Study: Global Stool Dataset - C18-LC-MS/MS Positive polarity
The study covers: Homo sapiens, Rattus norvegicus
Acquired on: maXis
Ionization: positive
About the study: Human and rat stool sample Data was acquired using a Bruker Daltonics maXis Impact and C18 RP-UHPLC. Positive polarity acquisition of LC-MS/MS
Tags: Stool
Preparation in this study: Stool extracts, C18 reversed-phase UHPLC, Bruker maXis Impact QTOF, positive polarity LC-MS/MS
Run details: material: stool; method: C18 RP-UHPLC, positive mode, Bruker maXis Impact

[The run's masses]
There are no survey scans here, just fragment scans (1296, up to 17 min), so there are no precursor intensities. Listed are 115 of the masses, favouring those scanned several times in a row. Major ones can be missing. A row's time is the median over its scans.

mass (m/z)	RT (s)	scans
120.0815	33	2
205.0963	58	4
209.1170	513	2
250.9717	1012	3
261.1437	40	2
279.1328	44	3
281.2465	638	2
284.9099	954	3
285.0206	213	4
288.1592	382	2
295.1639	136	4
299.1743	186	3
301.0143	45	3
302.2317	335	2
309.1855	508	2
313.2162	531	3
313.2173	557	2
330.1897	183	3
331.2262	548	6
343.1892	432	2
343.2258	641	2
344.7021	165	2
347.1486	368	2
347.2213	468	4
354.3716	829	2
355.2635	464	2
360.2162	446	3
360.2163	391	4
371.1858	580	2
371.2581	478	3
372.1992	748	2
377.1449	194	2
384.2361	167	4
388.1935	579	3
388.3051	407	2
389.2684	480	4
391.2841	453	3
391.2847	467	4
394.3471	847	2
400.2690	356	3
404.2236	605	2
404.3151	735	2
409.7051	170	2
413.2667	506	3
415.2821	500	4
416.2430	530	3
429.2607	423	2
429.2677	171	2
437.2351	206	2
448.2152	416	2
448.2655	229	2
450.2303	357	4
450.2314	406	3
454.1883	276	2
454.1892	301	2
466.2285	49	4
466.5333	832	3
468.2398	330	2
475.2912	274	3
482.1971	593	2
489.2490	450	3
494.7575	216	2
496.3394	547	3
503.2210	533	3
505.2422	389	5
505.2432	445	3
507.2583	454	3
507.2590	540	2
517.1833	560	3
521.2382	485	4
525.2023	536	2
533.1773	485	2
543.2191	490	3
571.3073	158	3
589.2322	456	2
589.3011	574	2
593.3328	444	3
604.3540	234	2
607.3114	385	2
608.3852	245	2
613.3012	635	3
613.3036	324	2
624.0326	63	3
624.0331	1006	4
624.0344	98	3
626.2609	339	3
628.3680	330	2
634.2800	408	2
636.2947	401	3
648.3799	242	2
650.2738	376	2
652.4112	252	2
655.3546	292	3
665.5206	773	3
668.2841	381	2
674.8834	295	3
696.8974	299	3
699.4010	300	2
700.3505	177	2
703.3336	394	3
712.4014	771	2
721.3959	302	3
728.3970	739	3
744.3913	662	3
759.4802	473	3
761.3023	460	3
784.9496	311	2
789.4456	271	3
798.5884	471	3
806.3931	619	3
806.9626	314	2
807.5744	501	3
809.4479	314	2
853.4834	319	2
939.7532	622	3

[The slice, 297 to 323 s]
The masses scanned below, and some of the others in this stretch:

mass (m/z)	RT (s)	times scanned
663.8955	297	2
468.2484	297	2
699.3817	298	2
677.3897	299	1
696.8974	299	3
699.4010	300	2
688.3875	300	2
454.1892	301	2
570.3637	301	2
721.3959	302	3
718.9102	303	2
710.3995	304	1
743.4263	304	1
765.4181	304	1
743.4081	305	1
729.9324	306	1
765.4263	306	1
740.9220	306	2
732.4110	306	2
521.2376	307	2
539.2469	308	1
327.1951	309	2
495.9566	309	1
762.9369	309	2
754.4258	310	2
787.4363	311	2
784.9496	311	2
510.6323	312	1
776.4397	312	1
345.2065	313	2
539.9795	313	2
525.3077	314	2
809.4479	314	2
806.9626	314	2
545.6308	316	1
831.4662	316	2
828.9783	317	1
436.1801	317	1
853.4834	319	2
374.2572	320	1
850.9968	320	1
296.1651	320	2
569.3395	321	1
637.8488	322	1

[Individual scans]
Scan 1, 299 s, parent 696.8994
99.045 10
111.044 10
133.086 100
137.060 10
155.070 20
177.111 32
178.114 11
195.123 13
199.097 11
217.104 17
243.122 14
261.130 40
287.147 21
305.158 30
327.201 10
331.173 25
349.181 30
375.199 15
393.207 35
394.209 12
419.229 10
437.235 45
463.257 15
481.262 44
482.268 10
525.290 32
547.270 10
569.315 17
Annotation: Small ions: 155.070 C8H11O3+, 137.060 C8H9O2+, 111.044 C6H7O2+.

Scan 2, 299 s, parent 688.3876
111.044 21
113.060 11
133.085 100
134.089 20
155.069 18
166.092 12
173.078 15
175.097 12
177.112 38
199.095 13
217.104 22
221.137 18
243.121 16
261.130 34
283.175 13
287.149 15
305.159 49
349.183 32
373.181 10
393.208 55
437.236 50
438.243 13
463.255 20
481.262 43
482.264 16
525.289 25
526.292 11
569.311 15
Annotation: Small ions: 113.060 C6H9O2+, 111.044 C6H7O2+.

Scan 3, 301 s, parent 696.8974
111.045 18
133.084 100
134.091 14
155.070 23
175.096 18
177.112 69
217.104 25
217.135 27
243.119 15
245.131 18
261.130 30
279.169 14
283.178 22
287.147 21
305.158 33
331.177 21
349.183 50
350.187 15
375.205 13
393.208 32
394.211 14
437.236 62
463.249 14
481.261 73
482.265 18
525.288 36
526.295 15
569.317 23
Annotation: Small ions: 155.070 C8H11O3+, 111.045 C6H7O2+.

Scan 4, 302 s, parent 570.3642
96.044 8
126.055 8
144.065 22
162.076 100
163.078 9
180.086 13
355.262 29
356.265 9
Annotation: Small ions: 144.065 C6H10NO3+.

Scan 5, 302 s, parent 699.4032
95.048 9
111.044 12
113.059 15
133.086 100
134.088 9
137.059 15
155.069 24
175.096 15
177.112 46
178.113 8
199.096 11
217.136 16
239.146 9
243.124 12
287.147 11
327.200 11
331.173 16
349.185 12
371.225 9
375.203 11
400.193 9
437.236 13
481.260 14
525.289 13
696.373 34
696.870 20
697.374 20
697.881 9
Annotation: Small ions: 111.044 C6H7O2+.

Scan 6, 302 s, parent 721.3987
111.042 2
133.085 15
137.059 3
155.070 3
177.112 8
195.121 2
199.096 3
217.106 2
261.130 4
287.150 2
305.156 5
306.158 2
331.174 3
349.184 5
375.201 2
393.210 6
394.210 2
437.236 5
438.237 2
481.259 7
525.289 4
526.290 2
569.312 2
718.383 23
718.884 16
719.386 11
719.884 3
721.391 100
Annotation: Ion formula probably C43H53N4O6+. This scan alone may not settle the call.
Fragment ions:
- 721.391 C43H53N4O6+ (precursor)
- 525.289 C37H37N2O+
- 437.236 C21H33N4O6+
- 394.210 C23H28N3O3+
- 393.210 C19H29N4O5+
- 375.201 C19H27N4O4+
- 349.184 C17H25N4O4+
- 331.174 C17H23N4O3+
- 287.150 C15H19N4O2+
- 217.106 C10H17O5+
- 199.096 C10H15O4+
- 155.070 C8H11O3+
- 137.059 C8H9O2+
- 111.042 C4H5N3O+•

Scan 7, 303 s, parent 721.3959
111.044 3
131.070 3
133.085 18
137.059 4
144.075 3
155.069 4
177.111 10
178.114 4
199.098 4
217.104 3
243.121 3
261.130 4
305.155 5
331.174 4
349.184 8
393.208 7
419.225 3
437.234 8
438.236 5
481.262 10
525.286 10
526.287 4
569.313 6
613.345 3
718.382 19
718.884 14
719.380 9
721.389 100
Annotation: Ion formula probably C43H53N4O6+. This scan alone may not settle the call.
Fragment ions:
- 721.389 C43H53N4O6+ (precursor)
- 481.262 C35H33N2+
- 438.236 C25H32N3O4+
- 419.225 C21H31N4O5+
- 349.184 C17H25N4O4+
- 331.174 C17H23N4O3+
- 199.098 C11H11N4+
- 155.069 C8H11O3+
- 137.059 C8H9O2+
- 131.070 C6H11O3+
- 111.044 C6H7O2+

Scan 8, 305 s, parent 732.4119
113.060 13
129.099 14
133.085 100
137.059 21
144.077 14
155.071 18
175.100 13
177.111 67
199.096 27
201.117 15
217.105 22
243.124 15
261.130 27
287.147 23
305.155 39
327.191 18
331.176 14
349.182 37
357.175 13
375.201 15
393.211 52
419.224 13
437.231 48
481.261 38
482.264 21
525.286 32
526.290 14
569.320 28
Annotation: Small ions: 155.071 C8H11O3+, 113.060 C6H9O2+.

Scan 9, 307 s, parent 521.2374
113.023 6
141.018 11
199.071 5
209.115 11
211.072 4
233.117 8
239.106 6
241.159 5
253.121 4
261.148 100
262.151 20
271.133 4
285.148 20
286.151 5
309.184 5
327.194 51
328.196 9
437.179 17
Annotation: Ion formula probably C27H37O10+. Another ion of the same compound would help confirm this.
Fragment ions:
- 437.179 C22H29O9+ (C5H8O lost)
- 327.194 C21H27O3+
- 309.184 C21H25O2+
- 285.148 C18H21O3+
- 271.133 C17H19O3+
- 261.148 C16H21O3+
- 253.121 C17H17O2+
- 241.159 C17H21O+
- 239.106 C16H15O2+
- 233.117 C14H17O3+
- 209.115 C12H17O3+
- 141.018 C6H5O4+
- 113.023 C5H5O3+

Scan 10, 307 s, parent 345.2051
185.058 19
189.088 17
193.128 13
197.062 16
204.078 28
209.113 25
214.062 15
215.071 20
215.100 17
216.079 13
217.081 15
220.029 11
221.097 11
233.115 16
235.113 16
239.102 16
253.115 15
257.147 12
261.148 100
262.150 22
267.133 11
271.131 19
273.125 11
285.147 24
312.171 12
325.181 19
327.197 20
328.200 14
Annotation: The ion is C21H29O4+.

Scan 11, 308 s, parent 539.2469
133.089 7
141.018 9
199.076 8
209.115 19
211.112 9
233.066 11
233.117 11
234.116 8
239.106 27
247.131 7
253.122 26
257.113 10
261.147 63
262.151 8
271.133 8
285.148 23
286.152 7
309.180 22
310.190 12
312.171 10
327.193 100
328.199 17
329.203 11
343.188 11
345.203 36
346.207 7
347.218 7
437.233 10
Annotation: Ion formula probably C27H39O11+.
Fragment ions:
- 345.203 C21H29O4+
- 343.188 C21H27O4+
- 327.193 C21H27O3+
- 310.190 C21H26O2+•
- 285.148 C18H21O3+
- 271.133 C17H19O3+
- 261.147 C16H21O3+
- 253.122 C17H17O2+
- 247.131 C15H19O3+
- 239.106 C16H15O2+
- 233.117 C14H17O3+
- 233.066 C9H13O7+
- 209.115 C12H17O3+
- 199.076 C13H11O2+
- 141.018 C6H5O4+

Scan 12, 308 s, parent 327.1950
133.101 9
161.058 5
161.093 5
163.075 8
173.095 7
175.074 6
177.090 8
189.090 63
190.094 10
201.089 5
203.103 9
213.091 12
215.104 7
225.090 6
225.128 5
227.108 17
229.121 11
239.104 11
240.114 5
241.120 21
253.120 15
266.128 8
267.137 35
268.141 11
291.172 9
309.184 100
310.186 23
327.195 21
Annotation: The ion is C21H27O3+.
Fragment ions:
- 327.195 C21H27O3+ (precursor)
- 309.184 C21H25O2+ (H2O lost)
- 291.172 C21H23O+ (2 H2O lost)
- 267.137 C18H19O2+ (C3H8O lost)
- 253.120 C17H17O2+ (C4H10O lost)
- 229.121 C15H17O2+ (C6H10O lost)
- 225.090 C15H13O2+
- 213.091 C14H13O2+
- 201.089 C13H13O2+
- 189.090 C12H13O2+
- 177.090 C11H13O2+
- 175.074 C11H11O2+
- 173.095 C12H13O+
- 163.075 C10H11O2+
- 133.101 C10H13+

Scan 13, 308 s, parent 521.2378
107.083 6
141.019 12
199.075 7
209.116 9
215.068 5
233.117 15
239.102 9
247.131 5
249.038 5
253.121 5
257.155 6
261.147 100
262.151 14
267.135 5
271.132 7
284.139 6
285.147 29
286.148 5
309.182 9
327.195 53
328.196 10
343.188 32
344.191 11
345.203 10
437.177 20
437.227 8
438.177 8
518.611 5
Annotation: Ion formula probably C27H37O10+. Another ion of the same compound would help confirm this.
Fragment ions:
- 437.177 C22H29O9+ (C5H8O lost)
- 345.203 C21H29O4+
- 343.188 C21H27O4+
- 327.195 C21H27O3+
- 309.182 C21H25O2+
- 285.147 C18H21O3+
- 271.132 C17H19O3+
- 261.147 C16H21O3+
- 253.121 C17H17O2+
- 249.038 C12H9O6+
- 247.131 C15H19O3+
- 233.117 C14H17O3+
- 209.116 C12H17O3+
- 199.075 C13H11O2+

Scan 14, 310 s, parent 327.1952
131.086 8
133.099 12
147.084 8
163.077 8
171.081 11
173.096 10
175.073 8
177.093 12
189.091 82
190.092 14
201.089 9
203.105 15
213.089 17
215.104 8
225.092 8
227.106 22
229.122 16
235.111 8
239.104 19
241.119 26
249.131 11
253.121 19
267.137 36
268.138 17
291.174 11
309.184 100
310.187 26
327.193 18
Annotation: Ion C21H27O3+, likely [M+H]+ of C21H26O3; structure open.
Fragment ions:
- 327.193 C21H27O3+ (precursor)
- 309.184 C21H25O2+ (H2O lost)
- 291.174 C21H23O+ (2 H2O lost)
- 267.137 C18H19O2+ (C3H8O lost)
- 253.121 C17H17O2+ (C4H10O lost)
- 229.122 C15H17O2+ (C6H10O lost)
- 227.106 C15H15O2+
- 213.089 C14H13O2+
- 203.105 C13H15O2+
- 189.091 C12H13O2+
- 173.096 C12H13O+

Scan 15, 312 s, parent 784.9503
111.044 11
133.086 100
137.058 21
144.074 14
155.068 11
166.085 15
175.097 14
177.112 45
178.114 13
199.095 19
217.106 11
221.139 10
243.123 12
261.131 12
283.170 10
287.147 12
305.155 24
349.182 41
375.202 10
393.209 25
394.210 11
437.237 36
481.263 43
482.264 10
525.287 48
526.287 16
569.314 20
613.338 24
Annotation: Small ions: 133.086 C6H13O3+. Possible markers: 133.086 (polyethylene glycol unit).

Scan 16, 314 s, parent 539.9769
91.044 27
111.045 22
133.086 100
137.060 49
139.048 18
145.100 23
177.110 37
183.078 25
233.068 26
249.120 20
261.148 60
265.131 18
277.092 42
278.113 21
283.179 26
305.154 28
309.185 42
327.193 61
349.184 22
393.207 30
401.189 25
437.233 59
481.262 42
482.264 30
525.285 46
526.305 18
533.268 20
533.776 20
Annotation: Small ions: 145.100 C11H13+, 137.060 C8H9O2+, 133.086 C6H13O3+, 111.045 C6H7O2+. Possible markers: 133.086 (polyethylene glycol unit).

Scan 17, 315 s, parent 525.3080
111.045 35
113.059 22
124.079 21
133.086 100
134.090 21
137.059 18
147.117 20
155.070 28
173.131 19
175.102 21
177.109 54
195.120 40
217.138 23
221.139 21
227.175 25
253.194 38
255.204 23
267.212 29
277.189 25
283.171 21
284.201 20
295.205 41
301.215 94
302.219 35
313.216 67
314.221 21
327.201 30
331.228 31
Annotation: Small ions: 155.070 C8H11O3+, 147.117 C11H15+, 133.086 C6H13O3+. Possible markers: 133.086 (polyethylene glycol unit).

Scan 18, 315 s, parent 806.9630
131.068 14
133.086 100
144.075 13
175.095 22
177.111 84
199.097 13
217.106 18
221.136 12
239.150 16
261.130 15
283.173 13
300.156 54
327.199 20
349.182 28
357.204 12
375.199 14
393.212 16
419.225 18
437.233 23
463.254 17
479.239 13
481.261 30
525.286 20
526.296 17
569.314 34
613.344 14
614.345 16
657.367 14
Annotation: Small ions: 144.075 C5H10N3O2+, 133.086 C6H13O3+. Possible markers: 133.086 (polyethylene glycol unit).

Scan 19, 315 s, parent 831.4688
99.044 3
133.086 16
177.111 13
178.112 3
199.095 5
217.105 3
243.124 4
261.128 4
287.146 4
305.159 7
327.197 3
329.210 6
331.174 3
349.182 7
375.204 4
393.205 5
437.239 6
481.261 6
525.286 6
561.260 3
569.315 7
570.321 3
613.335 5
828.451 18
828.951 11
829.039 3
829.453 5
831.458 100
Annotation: Small ions: 133.086 C6H13O3+, 99.044 C5H7O2+. Possible markers: 133.086 (polyethylene glycol unit).

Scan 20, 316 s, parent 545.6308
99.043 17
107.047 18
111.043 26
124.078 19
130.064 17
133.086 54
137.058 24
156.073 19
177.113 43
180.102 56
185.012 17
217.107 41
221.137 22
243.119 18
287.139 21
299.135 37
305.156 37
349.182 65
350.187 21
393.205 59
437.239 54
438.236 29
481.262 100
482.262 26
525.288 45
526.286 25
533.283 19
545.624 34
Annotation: Small ions: 133.086 C6H13O3+, 130.064 C9H8N+. Possible markers: 133.086 (polyethylene glycol unit), 130.064 (indole methylene).

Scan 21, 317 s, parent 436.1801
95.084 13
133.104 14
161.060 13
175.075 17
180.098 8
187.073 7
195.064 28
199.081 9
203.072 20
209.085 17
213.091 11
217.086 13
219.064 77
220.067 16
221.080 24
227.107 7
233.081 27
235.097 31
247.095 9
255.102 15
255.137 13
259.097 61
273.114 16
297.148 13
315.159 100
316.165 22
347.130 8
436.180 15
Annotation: Small ions: 95.084 C7H11+. Candidate ion formulas, none certain: C22H30NO6S+ 0.12.

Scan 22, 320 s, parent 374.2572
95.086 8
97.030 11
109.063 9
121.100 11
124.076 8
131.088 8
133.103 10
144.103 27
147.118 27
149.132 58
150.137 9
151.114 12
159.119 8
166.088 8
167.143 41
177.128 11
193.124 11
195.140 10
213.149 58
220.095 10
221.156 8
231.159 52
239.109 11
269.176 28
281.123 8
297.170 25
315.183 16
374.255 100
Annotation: Precursor loses C3H9N to 315.183. Small ions: 167.143 C11H19O+, 149.132 C11H17+, 124.076 C7H10NO+, 121.100 C9H13+, 95.086 C7H11+.

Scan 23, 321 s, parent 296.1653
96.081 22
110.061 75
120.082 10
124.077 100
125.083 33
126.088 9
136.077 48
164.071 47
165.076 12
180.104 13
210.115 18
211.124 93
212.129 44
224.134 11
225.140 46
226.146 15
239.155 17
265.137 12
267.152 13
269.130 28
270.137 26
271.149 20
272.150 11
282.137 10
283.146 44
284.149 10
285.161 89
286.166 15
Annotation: Small ions: 110.061 C6H8NO+, 96.081 C6H10N+.

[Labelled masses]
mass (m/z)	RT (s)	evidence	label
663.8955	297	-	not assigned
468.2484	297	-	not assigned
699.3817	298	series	probably a PEG-type polymer or detergent, in a series with steps of C2H4O
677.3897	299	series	probably a PEG-type polymer or detergent, in a series with steps of C2H4O
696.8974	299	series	probably a PEG-type polymer or detergent, in a series with steps of C2H4O
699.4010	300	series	probably a PEG-type polymer or detergent, in a series with steps of C2H4O
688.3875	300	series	probably a PEG-type polymer or detergent, in a series with steps of C2H4O
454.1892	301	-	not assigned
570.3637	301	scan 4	not assigned
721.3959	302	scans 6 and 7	tentatively C43H53N4O6+
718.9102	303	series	probably a PEG-type polymer or detergent, in a series with steps of C2H4O
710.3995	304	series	probably a PEG-type polymer or detergent, in a series with steps of C2H4O
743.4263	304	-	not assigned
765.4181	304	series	probably a PEG-type polymer or detergent, in a series with steps of C2H4O
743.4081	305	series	probably a PEG-type polymer or detergent, in a series with steps of C2H4O
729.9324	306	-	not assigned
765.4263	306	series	probably a PEG-type polymer or detergent, in a series with steps of C2H4O
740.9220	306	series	probably a PEG-type polymer or detergent, in a series with steps of C2H4O
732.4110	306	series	probably a PEG-type polymer or detergent, in a series with steps of C2H4O
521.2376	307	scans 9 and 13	tentatively C27H37O10+
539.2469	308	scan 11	tentatively C27H39O11+
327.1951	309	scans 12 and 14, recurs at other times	probably C21H26O3 [M+H]+ (perhaps background, or a peak's tail)
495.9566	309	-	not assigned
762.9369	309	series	probably a PEG-type polymer or detergent, in a series with steps of C2H4O
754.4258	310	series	probably a PEG-type polymer or detergent, in a series with steps of C2H4O
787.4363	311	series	probably a PEG-type polymer or detergent, in a series with steps of C2H4O
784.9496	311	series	probably a PEG-type polymer or detergent, in a series with steps of C2H4O
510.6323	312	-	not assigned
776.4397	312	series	probably a PEG-type polymer or detergent, in a series with steps of C2H4O
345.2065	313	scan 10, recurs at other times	probably C21H29O4+ (perhaps background, or a peak's tail)
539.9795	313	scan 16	not assigned
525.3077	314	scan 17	not assigned
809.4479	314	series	probably a PEG-type polymer or detergent, in a series with steps of C2H4O
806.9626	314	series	probably a PEG-type polymer or detergent, in a series with steps of C2H4O
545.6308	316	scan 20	not assigned
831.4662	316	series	probably a PEG-type polymer or detergent, in a series with steps of C2H4O
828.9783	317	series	probably a PEG-type polymer or detergent, in a series with steps of C2H4O
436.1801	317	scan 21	not assigned
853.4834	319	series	probably a PEG-type polymer or detergent, in a series with steps of C2H4O
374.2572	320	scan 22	not assigned
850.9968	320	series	probably a PEG-type polymer or detergent, in a series with steps of C2H4O
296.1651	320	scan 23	not assigned
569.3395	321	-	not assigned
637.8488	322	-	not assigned